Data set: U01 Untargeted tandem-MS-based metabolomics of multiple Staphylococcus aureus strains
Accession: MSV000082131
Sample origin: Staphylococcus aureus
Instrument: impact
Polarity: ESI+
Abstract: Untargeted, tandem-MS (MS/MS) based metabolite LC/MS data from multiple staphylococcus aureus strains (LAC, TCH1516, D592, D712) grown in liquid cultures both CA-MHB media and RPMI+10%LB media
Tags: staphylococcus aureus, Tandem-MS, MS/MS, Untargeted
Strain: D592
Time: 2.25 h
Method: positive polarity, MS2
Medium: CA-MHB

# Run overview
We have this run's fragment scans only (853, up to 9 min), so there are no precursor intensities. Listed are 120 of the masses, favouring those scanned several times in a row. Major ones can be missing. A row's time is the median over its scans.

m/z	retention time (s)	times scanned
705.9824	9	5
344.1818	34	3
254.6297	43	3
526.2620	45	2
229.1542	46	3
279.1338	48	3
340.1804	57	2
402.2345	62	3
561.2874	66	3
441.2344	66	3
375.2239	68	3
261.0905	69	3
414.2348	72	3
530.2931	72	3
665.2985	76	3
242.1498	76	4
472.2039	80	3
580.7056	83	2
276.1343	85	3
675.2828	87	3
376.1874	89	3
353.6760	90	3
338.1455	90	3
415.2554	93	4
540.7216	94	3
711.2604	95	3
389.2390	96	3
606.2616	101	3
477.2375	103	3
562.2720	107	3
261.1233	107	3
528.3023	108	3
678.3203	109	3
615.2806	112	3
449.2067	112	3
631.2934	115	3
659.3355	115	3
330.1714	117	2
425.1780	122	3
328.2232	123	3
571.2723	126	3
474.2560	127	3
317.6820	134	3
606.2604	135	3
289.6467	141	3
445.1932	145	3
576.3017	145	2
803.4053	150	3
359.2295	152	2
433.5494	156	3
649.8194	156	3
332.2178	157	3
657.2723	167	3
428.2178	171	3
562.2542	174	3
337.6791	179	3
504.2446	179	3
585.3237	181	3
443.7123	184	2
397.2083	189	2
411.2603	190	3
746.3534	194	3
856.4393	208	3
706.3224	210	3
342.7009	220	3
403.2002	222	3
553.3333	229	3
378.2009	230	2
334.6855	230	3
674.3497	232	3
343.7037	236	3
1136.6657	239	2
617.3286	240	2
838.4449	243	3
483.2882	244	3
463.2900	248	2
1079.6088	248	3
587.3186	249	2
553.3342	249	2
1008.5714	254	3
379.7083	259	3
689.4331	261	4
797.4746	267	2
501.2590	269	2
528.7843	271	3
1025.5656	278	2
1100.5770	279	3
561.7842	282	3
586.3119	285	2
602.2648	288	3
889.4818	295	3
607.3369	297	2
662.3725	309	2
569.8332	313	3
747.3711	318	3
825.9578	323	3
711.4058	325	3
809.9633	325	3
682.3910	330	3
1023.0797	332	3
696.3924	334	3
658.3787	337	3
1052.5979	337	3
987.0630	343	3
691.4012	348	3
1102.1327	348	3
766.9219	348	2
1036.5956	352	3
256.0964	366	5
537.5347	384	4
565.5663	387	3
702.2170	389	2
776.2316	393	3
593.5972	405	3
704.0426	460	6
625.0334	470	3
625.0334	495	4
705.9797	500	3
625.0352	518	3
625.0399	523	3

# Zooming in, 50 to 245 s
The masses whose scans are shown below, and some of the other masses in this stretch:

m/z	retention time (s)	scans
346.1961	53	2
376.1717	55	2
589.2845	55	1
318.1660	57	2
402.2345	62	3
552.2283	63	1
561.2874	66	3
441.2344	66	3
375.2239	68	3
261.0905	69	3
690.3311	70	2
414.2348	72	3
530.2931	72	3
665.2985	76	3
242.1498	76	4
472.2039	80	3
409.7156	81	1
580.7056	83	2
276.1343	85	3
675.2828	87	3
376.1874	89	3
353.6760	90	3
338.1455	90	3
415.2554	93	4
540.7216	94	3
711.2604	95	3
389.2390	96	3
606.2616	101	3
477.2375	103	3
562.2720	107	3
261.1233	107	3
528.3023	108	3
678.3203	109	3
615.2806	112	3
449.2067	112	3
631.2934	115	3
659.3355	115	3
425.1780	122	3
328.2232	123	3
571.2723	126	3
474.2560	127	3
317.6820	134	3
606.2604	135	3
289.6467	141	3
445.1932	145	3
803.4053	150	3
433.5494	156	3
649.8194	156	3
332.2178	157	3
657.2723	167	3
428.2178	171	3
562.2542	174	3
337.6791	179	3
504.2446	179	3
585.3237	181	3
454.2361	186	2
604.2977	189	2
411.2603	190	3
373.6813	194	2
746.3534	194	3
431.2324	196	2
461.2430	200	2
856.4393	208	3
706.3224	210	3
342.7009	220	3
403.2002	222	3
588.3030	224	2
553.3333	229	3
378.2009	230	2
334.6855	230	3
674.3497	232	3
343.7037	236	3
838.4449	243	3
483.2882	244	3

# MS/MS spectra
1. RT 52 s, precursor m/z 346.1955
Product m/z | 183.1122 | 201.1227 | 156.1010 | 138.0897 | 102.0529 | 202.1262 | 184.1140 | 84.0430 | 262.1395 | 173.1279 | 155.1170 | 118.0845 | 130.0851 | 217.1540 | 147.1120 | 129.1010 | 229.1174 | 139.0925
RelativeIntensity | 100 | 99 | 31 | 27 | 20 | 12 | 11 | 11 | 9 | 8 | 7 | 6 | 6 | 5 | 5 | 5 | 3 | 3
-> C15H28N3O6+; most likely C15H27N3O6 as [M+H]+. No structure assigned.
Peak formulas, by exact mass:
- 262.1395 = C10H20N3O5+
- 217.1540 = C10H21N2O3+
- 201.1227 = C9H17N2O3+
- 183.1122 = C9H15N2O2+
- 173.1279 = C8H17N2O2+
- 156.1010 = C8H14NO2+
- 155.1170 = C8H15N2O+
- 147.1120 = C6H15N2O2+
- 138.0897 = C8H12NO+
- 130.0851 = C6H12NO2+
- 129.1010 = C6H13N2O+
- 118.0845 = C5H12NO2+
- 84.0430 = C4H6NO+
Ranked candidates for C15H27N3O6 [M+H]+:
- Glu-Val-Val, CC(C)C(NC(=O)C(NC(=O)C(N)CCC(=O)O)C(C)C)C(=O)O (47%)
- something else (53%)

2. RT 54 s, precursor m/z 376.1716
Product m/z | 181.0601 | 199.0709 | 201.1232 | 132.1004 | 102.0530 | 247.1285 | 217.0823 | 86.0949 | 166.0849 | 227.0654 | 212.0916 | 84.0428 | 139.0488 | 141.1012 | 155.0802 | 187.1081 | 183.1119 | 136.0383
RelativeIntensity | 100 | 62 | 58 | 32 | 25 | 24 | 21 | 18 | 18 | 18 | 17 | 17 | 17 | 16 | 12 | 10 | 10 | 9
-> [M+H]+ of C15H25N3O8; a weak lead is Glu-Asp-Leu, CC(C)CC(NC(=O)C(CC(=O)O)NC(=O)C(N)CCC(=O)O)C(=O)O or something close to it. Class: Polypeptides.
Peak formulas, by exact mass:
- 247.1285 = C10H19N2O5+
- 227.0654 = C9H11N2O5+
- 217.0823 = C8H13N2O5+
- 212.0916 = C10H14NO4+
- 201.1232 = C9H17N2O3+
- 199.0709 = C8H11N2O4+
- 187.1081 = C8H15N2O3+
- 183.1119 = C9H15N2O2+
- 181.0601 = C8H9N2O3+
- 166.0849 = C9H12NO2+
- 155.0802 = C7H11N2O2+
- 141.1012 = C7H13N2O+
- 139.0488 = C6H7N2O2+
- 136.0383 = C7H6NO2+
- 132.1004 = C6H14NO2+
- 86.0949 = C5H12N+
- 84.0428 = C4H6NO+
Ranked candidates for C15H25N3O8 [M+H]+:
- Glu-Asp-Leu, CC(C)CC(NC(=O)C(CC(=O)O)NC(=O)C(N)CCC(=O)O)C(=O)O (18%)
- Glu-Asp-Ile, CCC(C)C(NC(=O)C(CC(=O)O)NC(=O)C(N)CCC(=O)O)C(=O)O (8%)
- something else (74%)

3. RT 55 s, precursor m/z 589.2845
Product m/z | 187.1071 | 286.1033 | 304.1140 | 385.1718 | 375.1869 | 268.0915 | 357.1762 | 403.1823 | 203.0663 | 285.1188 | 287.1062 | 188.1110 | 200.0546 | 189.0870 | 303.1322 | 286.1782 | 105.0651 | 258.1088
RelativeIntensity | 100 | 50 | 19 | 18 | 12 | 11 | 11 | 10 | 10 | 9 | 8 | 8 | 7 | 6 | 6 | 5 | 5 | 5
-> Tentative composition C24H41N6O11+.
Peak formulas, by exact mass:
- 286.1782 = C18H24NO2+
- 268.0915 = C11H14N3O5+
- 187.1071 = C8H15N2O3+
- 105.0651 = C3H9N2O2+

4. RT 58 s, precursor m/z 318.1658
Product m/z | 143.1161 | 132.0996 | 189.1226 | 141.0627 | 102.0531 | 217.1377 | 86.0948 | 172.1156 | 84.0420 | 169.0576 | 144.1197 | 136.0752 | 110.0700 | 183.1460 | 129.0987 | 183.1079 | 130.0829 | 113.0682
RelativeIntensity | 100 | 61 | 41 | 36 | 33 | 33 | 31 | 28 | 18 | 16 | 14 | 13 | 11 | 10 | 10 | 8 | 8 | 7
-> C13H24N3O6+; most likely C13H23N3O6 as [M+H]+. No structure assigned. A better scan would help confirm this.
Peak formulas, by exact mass:
- 189.1226 = C8H17N2O3+
- 143.1161 = C7H15N2O+
- 136.0752 = C8H10NO+
- 110.0700 = C5H8N3+
- 102.0531 = C4H8NO2+
- 86.0948 = C5H12N+

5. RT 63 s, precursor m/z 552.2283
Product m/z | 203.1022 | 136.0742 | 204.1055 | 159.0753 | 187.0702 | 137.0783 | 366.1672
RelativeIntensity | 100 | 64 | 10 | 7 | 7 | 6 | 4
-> [M+H]+ of C24H33N5O10; a weak lead is CC(NC(=O)C(N)CC(=O)O)C(=O)NC(Cc1ccc(O)cc1)C(=O)N1CCCC1C(=O)NC(CO)C(=O)O or something close to it. Class: Polypeptides.
Peak formulas, by exact mass:
- 203.1022 = C8H15N2O4+
- 187.0702 = C7H11N2O4+
- 159.0753 = C6H11N2O3+
- 136.0742 = C8H10NO+

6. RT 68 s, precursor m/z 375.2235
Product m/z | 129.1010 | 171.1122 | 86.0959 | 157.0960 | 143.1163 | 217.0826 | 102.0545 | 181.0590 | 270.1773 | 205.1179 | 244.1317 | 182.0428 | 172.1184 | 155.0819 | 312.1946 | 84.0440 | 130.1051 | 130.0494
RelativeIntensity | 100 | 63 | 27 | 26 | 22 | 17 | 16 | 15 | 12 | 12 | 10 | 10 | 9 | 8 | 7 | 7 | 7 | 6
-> C16H31N4O6+; most likely C16H30N4O6 as [M+H]+. No structure assigned.
Peak formulas, by exact mass:
- 244.1317 = C15H18NO2+
- 217.0826 = C8H13N2O5+
- 205.1179 = C8H17N2O4+
- 182.0428 = C8H8NO4+
- 181.0590 = C8H9N2O3+
- 171.1122 = C8H15N2O2+
- 157.0960 = C7H13N2O2+
- 155.0819 = C7H11N2O2+
- 143.1163 = C7H15N2O+
- 130.0494 = C5H8NO3+
- 129.1010 = C6H13N2O+
- 102.0545 = C4H8NO2+
- 86.0959 = C5H12N+
- 84.0440 = C4H6NO+

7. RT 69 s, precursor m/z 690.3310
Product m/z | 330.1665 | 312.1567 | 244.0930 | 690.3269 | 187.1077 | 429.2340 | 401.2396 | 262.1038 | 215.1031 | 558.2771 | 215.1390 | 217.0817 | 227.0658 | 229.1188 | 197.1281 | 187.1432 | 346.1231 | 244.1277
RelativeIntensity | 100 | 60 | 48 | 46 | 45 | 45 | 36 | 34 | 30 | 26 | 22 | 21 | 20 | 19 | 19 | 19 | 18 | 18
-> C28H48N7O13+; most likely C28H47N7O13 as [M+H]+. No structure assigned.
Peak formulas, by exact mass:
- 690.3269 = C28H48N7O13+ (precursor)
- 215.1390 = C10H19N2O3+
- 197.1281 = C10H17N2O2+
- 187.1432 = C9H19N2O2+
- 187.1077 = C8H15N2O3+

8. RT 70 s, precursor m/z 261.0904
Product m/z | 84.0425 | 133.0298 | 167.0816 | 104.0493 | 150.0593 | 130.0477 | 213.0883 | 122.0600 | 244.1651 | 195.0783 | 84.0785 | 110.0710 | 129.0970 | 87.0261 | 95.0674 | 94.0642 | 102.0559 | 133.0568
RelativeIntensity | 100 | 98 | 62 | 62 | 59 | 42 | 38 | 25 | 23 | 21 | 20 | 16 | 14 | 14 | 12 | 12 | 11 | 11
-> C10H17N2O4S+; most likely C10H16N2O4S as [M+H]+. No structure assigned.

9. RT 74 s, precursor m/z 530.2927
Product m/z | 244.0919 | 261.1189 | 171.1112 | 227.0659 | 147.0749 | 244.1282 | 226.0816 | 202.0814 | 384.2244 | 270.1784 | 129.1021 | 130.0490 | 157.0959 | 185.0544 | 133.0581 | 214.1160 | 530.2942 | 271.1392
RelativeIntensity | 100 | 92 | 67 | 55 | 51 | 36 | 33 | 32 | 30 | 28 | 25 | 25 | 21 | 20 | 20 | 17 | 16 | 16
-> [M+H]+ of C22H39N7O8; a weak lead is CCC(C)C(N)C(=O)NCC(=O)NC(C(=O)NC(CC(N)=O)C(=O)NC(CCC(N)=O)C(=O)O)C(C)C or something close to it. Class: Polypeptides.
Peak formulas, by exact mass:
- 530.2942 = C22H40N7O8+ (precursor)
- 261.1189 = C9H17N4O5+
- 185.0544 = C7H9N2O4+
- 171.1112 = C8H15N2O2+
- 157.0959 = C7H13N2O2+
- 147.0749 = C5H11N2O3+
- 130.0490 = C5H8NO3+
- 129.1021 = C6H13N2O+
Ranked candidates for C22H39N7O8 [M+H]+:
- CCC(C)C(N)C(=O)NCC(=O)NC(C(=O)NC(CC(N)=O)C(=O)NC(CCC(N)=O)C(=O)O)C(C)C (13%)
- CC(C)CC(N)C(=O)NCC(=O)NC(C(=O)NC(CC(N)=O)C(=O)NC(CCC(N)=O)C(=O)O)C(C)C (in silico) (3%)
- something else (84%)

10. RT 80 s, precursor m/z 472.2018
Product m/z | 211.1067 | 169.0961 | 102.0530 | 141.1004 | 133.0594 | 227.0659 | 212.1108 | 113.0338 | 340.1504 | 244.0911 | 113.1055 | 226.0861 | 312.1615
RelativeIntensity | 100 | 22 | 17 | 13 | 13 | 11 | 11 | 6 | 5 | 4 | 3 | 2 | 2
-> Tentative composition C19H30N5O9+.
Peak formulas, by exact mass:
- 340.1504 = C15H22N3O6+
- 227.0659 = C9H11N2O5+
- 211.1067 = C10H15N2O3+
- 169.0961 = C8H13N2O2+
- 133.0594 = C4H9N2O3+
- 113.0338 = C4H5N2O2+

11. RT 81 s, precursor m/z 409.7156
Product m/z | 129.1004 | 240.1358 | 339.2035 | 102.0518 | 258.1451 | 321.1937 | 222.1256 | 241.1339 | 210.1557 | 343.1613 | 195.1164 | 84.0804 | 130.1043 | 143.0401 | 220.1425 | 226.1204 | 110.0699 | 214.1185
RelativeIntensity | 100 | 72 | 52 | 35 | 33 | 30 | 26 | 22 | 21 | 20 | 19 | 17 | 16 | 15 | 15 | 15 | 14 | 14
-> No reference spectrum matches. No formula scored well. Small ions: 84.0804 C5H10N+. Possible markers: 84.0804 (lysine or pipecolate immonium).

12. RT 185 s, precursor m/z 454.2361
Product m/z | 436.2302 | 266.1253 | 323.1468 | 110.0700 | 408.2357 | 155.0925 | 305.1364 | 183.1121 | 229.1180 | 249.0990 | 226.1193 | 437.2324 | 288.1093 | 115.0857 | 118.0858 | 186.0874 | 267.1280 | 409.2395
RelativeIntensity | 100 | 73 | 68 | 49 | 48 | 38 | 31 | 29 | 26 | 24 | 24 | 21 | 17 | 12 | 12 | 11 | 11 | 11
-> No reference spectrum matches. No formula scored well. Small ions: 118.0858 C5H12NO2+, 115.0857 C5H11N2O+.

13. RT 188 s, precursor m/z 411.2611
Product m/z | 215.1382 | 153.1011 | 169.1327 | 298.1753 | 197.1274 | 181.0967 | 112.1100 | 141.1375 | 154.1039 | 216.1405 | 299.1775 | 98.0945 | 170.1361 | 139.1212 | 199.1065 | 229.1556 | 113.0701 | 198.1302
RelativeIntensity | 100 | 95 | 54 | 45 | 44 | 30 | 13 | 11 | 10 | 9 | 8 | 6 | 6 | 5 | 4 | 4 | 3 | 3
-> C20H35N4O5+; most likely C20H34N4O5 as [M+H]+. No structure assigned.
Peak formulas, by exact mass:
- 298.1753 = C14H24N3O4+
- 215.1382 = C10H19N2O3+
- 199.1065 = C9H15N2O3+
- 197.1274 = C10H17N2O2+
- 181.0967 = C9H13N2O2+
- 169.1327 = C9H17N2O+
- 153.1011 = C8H13N2O+
- 141.1375 = C8H17N2+
- 139.1212 = C8H15N2+

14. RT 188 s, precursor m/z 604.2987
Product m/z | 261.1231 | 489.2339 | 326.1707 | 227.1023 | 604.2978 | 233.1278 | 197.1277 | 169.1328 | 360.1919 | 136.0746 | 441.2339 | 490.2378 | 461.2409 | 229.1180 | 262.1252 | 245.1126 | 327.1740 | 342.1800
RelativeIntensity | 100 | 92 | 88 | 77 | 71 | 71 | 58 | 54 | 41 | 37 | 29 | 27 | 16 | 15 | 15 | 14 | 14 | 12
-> Likely beta-casochemotide-1, CC(C)C(NC(=O)C1CCCN1C(=O)C(N)Cc1ccc(O)cc1)C(=O)NC(CCC(=O)O)C(=O)N1CCCC1C(=O)O or a close isomer (C29H41N5O9, [M+H]+). Class: Polypeptides.
Peak formulas, by exact mass:
- 604.2978 = C29H42N5O9+ (precursor)
- 489.2339 = C24H33N4O7+
- 342.1800 = C19H24N3O3+
- 261.1231 = C14H17N2O3+
- 245.1126 = C10H17N2O5+
- 233.1278 = C13H17N2O2+
- 229.1180 = C10H17N2O4+
- 227.1023 = C10H15N2O4+
- 197.1277 = C10H17N2O2+
- 169.1328 = C9H17N2O+
- 136.0746 = C8H10NO+

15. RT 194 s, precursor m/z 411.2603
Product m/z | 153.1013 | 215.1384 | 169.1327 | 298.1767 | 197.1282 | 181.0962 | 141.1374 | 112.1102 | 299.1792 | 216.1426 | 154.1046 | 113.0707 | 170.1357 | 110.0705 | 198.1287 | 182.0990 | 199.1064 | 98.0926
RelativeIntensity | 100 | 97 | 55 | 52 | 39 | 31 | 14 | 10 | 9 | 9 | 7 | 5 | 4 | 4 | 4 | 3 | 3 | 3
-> C20H35N4O5+; most likely C20H34N4O5 as [M+H]+. No structure assigned.
Peak formulas, by exact mass:
- 215.1384 = C10H19N2O3+
- 197.1282 = C10H17N2O2+
- 181.0962 = C9H13N2O2+
- 169.1327 = C9H17N2O+
- 153.1013 = C8H13N2O+
- 141.1374 = C8H17N2+
- 113.0707 = C5H9N2O+
- 112.1102 = C7H14N+
- 110.0705 = C5H8N3+

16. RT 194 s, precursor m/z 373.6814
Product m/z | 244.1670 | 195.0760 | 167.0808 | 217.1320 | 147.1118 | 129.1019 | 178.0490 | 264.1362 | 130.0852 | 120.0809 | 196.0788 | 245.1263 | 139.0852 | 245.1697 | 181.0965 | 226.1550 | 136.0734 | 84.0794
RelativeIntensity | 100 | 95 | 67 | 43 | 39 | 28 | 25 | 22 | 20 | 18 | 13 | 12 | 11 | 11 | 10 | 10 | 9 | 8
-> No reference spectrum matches. No formula scored well. Small ions: 120.0809 C8H10N+, 84.0794 C5H10N+. Possible markers: 120.0809 (phenylalanine immonium).

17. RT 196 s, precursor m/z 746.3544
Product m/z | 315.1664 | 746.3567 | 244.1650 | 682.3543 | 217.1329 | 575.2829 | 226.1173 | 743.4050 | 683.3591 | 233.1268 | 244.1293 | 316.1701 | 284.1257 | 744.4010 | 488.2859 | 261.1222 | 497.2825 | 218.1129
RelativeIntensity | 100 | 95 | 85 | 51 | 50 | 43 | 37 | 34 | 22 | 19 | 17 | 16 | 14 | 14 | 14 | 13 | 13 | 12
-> C35H52N7O9S+; most likely C35H51N7O9S as [M+H]+. No structure assigned. Class: Polypeptides.
Peak formulas, by exact mass:
- 746.3567 = C35H52N7O9S+ (precursor)
- 261.1222 = C14H17N2O3+
- 244.1650 = C11H22N3O3+
- 233.1268 = C13H17N2O2+
- 226.1173 = C10H16N3O3+
- 217.1329 = C13H17N2O+
Ranked candidates for C35H51N7O9S [M+H]+:
- CS(=O)CCC(NC(=O)C1CCC(=O)N1)C(=O)N1CCCC1C(=O)NC(Cc1ccccc1)C(=O)N1CCCC1C(=O)NC(CCCCN)C(=O)O (in silico) (12%)
- something else (88%)

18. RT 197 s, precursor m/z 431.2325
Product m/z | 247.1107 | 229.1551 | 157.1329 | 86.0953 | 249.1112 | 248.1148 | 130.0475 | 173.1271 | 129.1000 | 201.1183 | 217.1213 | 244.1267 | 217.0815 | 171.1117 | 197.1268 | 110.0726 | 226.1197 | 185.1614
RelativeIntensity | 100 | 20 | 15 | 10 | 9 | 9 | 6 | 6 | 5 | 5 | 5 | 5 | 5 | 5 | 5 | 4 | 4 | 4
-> C19H35N4O5S+; most likely C19H34N4O5S as [M+H]+. No structure assigned. Class: Polypeptides.
Peak formulas, by exact mass:
- 249.1112 = C14H17O4+
- 247.1107 = C10H19N2O3S+
- 229.1551 = C11H21N2O3+
- 217.1213 = C14H17O2+
- 217.0815 = C8H13N2O5+
- 197.1268 = C10H17N2O2+
- 173.1271 = C8H17N2O2+
- 171.1117 = C8H15N2O2+
- 157.1329 = C8H17N2O+
- 86.0953 = C5H12N+
Ranked candidates for C19H34N4O5S [M+H]+:
- CCC(C)C(NC(=O)C(C)N)C(=O)N1CCCC1C(=O)NC(CCSC)C(=O)O (18%)
- CSCCC(NC(=O)C1CCCN1C(=O)C(CC(C)C)NC(=O)C(C)N)C(=O)O (8%)
- something else (74%)

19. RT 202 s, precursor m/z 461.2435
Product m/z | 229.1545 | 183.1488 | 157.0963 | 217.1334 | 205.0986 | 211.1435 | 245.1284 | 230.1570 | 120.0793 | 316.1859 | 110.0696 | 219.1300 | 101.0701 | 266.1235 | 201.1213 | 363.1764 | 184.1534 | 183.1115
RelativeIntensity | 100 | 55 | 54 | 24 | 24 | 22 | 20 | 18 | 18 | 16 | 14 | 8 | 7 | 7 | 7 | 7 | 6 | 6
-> C20H37N4O6S+; most likely C20H36N4O6S as [M+H]+. No structure assigned. Class: Carboxylic acids and derivatives. A better scan would help confirm this.
Peak formulas, by exact mass:
- 316.1859 = C14H26N3O5+
- 229.1545 = C11H21N2O3+
- 217.1334 = C13H17N2O+
- 211.1435 = C11H19N2O2+
- 201.1213 = C9H17N2O3+
- 183.1488 = C10H19N2O+
- 183.1115 = C9H15N2O2+
- 157.0963 = C7H13N2O2+
- 120.0793 = C8H10N+
- 110.0696 = C5H8N3+
- 101.0701 = C4H9N2O+
Ranked candidates for C20H36N4O6S [M+H]+:
- CCC(C)C(NC(=O)C1CCCN1C(=O)C(CCSC)NC(=O)C(N)C(C)O)C(=O)O (in silico) (11%)
- CSCCC(NC(=O)C(N)C(C)O)C(=O)N1CCCC1C(=O)NC(CC(C)C)C(=O)O (in silico) (5%)
- something else (84%)

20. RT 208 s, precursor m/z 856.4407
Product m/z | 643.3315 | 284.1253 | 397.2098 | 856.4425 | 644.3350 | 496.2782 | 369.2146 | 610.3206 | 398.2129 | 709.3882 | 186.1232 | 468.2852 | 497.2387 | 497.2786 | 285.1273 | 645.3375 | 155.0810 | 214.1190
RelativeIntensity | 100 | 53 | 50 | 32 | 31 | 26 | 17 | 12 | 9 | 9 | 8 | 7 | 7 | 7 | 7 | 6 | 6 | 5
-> C37H62N9O14+; most likely C37H61N9O14 as [M+H]+. No structure assigned. Class: Carboxylic acids and derivatives.
Peak formulas, by exact mass:
- 856.4425 = C37H62N9O14+ (precursor)
- 186.1232 = C8H16N3O2+
- 155.0810 = C7H11N2O2+
Ranked candidates for C37H61N9O14 [M+H]+:
- CCC(C)C(NC(=O)C(CCC(=O)O)NC(=O)CNC(=O)C1CCCN1C(=O)C(NC(=O)C(N)CC(N)=O)C(C)C)C(=O)NC(C(=O)NC(CCC(=O)O)C(=O)O)C(C)C (in silico) (7%)
- CC(C)CC(NC(=O)C(CCC(=O)O)NC(=O)CNC(=O)C1CCCN1C(=O)C(NC(=O)C(N)CC(N)=O)C(C)C)C(=O)NC(C(=O)NC(CCC(=O)O)C(=O)O)C(C)C (in silico) (4%)
- something else (89%)

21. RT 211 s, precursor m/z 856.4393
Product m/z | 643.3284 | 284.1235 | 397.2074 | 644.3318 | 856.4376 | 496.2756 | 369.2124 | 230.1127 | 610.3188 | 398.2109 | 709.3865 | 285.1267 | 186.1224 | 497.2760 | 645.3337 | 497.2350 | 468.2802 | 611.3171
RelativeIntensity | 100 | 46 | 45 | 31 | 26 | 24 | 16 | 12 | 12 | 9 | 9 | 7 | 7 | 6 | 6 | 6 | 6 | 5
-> C37H62N9O14+; most likely C37H61N9O14 as [M+H]+. No structure assigned. Class: Carboxylic acids and derivatives.
Peak formulas, by exact mass:
- 856.4376 = C37H62N9O14+ (precursor)
- 186.1224 = C8H16N3O2+
Ranked candidates for C37H61N9O14 [M+H]+:
- CCC(C)C(NC(=O)C(CCC(=O)O)NC(=O)CNC(=O)C1CCCN1C(=O)C(NC(=O)C(N)CC(N)=O)C(C)C)C(=O)NC(C(=O)NC(CCC(=O)O)C(=O)O)C(C)C (in silico) (7%)
- CC(C)CC(NC(=O)C(CCC(=O)O)NC(=O)CNC(=O)C1CCCN1C(=O)C(NC(=O)C(N)CC(N)=O)C(C)C)C(=O)NC(C(=O)NC(CCC(=O)O)C(=O)O)C(C)C (in silico) (4%)
- something else (89%)

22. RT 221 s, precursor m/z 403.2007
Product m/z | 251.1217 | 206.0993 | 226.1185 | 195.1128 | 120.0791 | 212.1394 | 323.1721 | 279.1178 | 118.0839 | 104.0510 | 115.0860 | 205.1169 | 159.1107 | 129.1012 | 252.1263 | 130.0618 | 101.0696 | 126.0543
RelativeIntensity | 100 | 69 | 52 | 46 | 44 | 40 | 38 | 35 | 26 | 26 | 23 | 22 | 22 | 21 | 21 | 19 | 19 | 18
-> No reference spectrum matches. No formula scored well. Small ions: 115.0860 C5H11N2O+, 101.0696 C4H9N2O+.

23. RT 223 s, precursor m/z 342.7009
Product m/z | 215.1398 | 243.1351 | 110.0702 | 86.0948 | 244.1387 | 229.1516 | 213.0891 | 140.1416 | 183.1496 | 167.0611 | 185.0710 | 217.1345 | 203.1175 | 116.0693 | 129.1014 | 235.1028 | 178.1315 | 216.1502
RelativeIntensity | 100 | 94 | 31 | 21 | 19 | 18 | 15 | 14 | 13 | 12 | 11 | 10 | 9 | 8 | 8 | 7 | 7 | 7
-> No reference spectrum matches. No formula scored well. Small ions: 140.1416 C9H18N+, 116.0693 C5H10NO2+, 86.0948 C5H12N+. Possible markers: 86.0948 (leucine or isoleucine immonium).

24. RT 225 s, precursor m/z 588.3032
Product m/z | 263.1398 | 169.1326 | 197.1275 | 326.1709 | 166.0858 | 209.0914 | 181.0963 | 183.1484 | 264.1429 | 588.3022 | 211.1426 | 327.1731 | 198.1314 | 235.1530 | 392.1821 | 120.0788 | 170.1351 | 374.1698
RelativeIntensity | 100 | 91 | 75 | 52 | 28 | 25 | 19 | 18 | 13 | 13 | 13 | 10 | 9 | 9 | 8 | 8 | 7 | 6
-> Likely CC(C)C(NC(=O)C1CCCN1)C(=O)NC(CCC(=O)O)C(=O)N1CCCC1C(=O)NC(Cc1ccccc1)C(=O)O or a close isomer (C29H41N5O8, [M+H]+). Class: Polypeptides.
Peak formulas, by exact mass:
- 588.3022 = C29H42N5O8+ (precursor)
- 374.1698 = C19H24N3O5+
- 211.1426 = C11H19N2O2+
- 209.0914 = C10H13N2O3+
- 197.1275 = C10H17N2O2+
- 183.1484 = C10H19N2O+
- 181.0963 = C9H13N2O2+
- 169.1326 = C9H17N2O+
- 166.0858 = C9H12NO2+
- 120.0788 = C8H10N+

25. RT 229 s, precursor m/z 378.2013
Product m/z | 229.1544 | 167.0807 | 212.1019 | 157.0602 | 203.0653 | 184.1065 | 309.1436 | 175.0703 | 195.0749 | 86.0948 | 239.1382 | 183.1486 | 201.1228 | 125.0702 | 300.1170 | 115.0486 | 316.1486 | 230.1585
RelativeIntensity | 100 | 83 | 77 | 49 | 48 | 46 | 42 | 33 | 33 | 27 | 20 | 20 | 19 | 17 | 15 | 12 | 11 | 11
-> Probably not a sample metabolite as such: magnesium adduct ion, MgC18H30N2O5+.

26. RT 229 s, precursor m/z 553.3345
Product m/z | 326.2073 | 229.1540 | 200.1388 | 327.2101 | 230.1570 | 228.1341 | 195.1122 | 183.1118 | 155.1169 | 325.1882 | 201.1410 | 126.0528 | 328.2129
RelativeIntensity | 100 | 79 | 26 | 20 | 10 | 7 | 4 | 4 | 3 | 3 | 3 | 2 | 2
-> [M+H]+ of C26H44N6O7; a weak lead is CCC(C)C(NC(=O)C(N)CC(N)=O)C(=O)N1CCCC1C(=O)N1CCCC1C(=O)NC(CC(C)C)C(=O)O or something close to it. Class: Polypeptides.
Peak formulas, by exact mass:
- 229.1540 = C11H21N2O3+
- 228.1341 = C10H18N3O3+
- 200.1388 = C9H18N3O2+
- 195.1122 = C10H15N2O2+
- 183.1118 = C9H15N2O2+

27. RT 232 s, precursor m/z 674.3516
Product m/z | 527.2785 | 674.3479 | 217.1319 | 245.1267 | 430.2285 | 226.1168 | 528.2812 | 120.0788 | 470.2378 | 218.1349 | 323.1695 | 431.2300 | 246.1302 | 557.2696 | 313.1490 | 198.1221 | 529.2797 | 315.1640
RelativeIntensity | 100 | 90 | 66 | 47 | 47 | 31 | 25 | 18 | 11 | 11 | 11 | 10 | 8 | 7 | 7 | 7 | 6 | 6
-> Likely CC(C)C(NC(=O)C(CO)NC(=O)C(CCC(N)=O)NC(=O)C1CCCN1C(=O)C1CCCN1C(=O)C(N)Cc1ccccc1)C(=O)O or a close isomer (C32H47N7O9, [M+H]+). Class: Polypeptides.
Peak formulas, by exact mass:
- 674.3479 = C32H48N7O9+ (precursor)
- 245.1267 = C14H17N2O2+
- 226.1168 = C10H16N3O3+
- 217.1319 = C13H17N2O+
- 198.1221 = C9H16N3O2+
- 120.0788 = C8H10N+

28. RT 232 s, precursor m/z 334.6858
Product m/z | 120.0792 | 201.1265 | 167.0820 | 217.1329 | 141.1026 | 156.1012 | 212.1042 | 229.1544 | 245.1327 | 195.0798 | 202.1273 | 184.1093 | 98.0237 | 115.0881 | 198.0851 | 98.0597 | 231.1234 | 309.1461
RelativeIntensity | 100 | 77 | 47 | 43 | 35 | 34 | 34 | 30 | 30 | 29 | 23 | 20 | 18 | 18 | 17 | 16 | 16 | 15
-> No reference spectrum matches. No formula scored well. Small ions: 98.0237 C4H4NO2+.

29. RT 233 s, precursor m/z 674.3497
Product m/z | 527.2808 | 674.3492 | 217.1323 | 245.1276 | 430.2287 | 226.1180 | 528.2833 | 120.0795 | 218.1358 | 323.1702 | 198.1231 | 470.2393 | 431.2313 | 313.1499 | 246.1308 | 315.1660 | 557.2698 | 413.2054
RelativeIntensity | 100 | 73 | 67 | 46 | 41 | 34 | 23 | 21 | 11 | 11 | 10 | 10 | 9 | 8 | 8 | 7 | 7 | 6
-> Likely CC(C)C(NC(=O)C(CO)NC(=O)C(CCC(N)=O)NC(=O)C1CCCN1C(=O)C1CCCN1C(=O)C(N)Cc1ccccc1)C(=O)O or a close isomer (C32H47N7O9, [M+H]+). Class: Polypeptides.
Peak formulas, by exact mass:
- 674.3492 = C32H48N7O9+ (precursor)
- 413.2054 = C23H29N2O5+
- 245.1276 = C14H17N2O2+
- 226.1180 = C10H16N3O3+
- 217.1323 = C13H17N2O+
- 198.1231 = C9H16N3O2+
- 120.0795 = C8H10N+

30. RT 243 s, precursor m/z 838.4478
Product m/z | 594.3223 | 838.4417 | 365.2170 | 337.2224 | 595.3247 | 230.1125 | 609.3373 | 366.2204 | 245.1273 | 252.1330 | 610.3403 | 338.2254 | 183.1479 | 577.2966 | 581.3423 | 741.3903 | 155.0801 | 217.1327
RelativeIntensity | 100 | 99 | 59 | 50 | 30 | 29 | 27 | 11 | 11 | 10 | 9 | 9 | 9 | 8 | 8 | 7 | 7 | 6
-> [M+H]+ of C41H59N9O10; a weak lead is CCC(C)C(NC(=O)C1CCCN1C(=O)CNC(=O)C1CCCN1C(=O)C(Cc1ccccc1)NC(=O)C1CCCN1)C(=O)N1CCCC1C(=O)NC(CC(N)=O)C(=O)O or something close to it. Class: Peptidomimetics.
Peak formulas, by exact mass:
- 838.4417 = C41H60N9O10+ (precursor)
- 741.3903 = C36H53N8O9+
- 252.1330 = C12H18N3O3+
- 245.1273 = C14H17N2O2+
- 217.1327 = C13H17N2O+
- 183.1479 = C10H19N2O+
- 155.0801 = C7H11N2O2+

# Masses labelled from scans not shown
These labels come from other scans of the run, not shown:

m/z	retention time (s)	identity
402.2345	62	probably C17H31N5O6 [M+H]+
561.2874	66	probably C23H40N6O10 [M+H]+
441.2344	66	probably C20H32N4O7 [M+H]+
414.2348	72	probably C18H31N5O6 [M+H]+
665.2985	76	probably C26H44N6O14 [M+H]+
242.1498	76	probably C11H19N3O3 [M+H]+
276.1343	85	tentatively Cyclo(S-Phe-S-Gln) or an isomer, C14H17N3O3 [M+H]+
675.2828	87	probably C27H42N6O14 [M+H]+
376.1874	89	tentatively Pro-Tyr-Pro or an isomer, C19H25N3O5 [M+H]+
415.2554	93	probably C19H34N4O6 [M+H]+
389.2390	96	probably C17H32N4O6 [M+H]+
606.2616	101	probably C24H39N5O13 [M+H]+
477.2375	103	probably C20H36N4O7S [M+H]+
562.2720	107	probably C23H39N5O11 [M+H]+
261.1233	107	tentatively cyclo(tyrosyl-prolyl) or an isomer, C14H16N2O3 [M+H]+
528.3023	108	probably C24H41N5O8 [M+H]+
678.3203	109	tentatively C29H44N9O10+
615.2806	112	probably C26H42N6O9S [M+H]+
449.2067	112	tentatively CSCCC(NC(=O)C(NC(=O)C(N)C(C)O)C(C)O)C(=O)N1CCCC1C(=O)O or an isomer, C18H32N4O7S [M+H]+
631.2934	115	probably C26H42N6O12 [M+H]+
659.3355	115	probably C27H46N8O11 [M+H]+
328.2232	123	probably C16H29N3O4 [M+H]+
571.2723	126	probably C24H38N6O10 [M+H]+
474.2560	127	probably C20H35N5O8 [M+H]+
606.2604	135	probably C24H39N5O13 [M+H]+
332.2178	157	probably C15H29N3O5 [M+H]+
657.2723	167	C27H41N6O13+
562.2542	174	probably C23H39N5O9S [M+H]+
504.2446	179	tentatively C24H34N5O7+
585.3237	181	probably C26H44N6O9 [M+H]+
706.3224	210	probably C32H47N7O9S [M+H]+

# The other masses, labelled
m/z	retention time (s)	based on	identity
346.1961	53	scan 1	probably C15H27N3O6 [M+H]+
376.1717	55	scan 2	tentatively Glu-Asp-Leu or an isomer, C15H25N3O8 [M+H]+
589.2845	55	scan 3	tentatively C24H41N6O11+
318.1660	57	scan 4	probably C13H23N3O6 [M+H]+
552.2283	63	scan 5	tentatively CC(NC(=O)C(N)CC(=O)O)C(=O)NC(Cc1ccc(O)cc1)C(=O)N1CCCC1C(=O)NC(CO)C(=O)O or an isomer, C24H33N5O10 [M+H]+
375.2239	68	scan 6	probably C16H30N4O6 [M+H]+
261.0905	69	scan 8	probably C10H16N2O4S [M+H]+
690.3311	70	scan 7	probably C28H47N7O13 [M+H]+
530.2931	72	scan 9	tentatively CCC(C)C(N)C(=O)NCC(=O)NC(C(=O)NC(CC(N)=O)C(=O)NC(CCC(N)=O)C(=O)O)C(C)C or an isomer, C22H39N7O8 [M+H]+
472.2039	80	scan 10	tentatively C19H30N5O9+
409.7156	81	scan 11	not assigned
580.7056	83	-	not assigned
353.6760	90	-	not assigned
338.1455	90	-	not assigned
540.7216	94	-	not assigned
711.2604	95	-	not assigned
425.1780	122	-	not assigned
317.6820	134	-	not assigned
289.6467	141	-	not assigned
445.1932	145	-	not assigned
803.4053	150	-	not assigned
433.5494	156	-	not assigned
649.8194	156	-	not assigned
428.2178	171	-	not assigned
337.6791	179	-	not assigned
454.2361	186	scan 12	not assigned
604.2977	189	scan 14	likely beta-casochemotide-1 or an isomer, C29H41N5O9 [M+H]+
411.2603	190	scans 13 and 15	probably C20H34N4O5 [M+H]+
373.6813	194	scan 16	not assigned
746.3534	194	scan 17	probably C35H51N7O9S [M+H]+
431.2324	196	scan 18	probably C19H34N4O5S [M+H]+
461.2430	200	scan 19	probably C20H36N4O6S [M+H]+
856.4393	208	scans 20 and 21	probably C37H61N9O14 [M+H]+
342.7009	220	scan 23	not assigned
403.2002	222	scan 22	not assigned
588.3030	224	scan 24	likely CC(C)C(NC(=O)C1CCCN1)C(=O)NC(CCC(=O)O)C(=O)N1CCCC1C(=O)NC(Cc1ccccc1)C(=O)O or an isomer, C29H41N5O8 [M+H]+
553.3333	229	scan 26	tentatively CCC(C)C(NC(=O)C(N)CC(N)=O)C(=O)N1CCCC1C(=O)N1CCCC1C(=O)NC(CC(C)C)C(=O)O or an isomer, C26H44N6O7 [M+H]+
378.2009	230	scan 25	probably a magnesium adduct ion
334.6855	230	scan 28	not assigned
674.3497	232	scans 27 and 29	likely CC(C)C(NC(=O)C(CO)NC(=O)C(CCC(N)=O)NC(=O)C1CCCN1C(=O)C1CCCN1C(=O)C(N)Cc1ccccc1)C(=O)O or an isomer, C32H47N7O9 [M+H]+
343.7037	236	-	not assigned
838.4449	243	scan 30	tentatively CCC(C)C(NC(=O)C1CCCN1C(=O)CNC(=O)C1CCCN1C(=O)C(Cc1ccccc1)NC(=O)C1CCCN1)C(=O)N1CCCC1C(=O)NC(CC(N)=O)C(=O)O or an isomer, C41H59N9O10 [M+H]+
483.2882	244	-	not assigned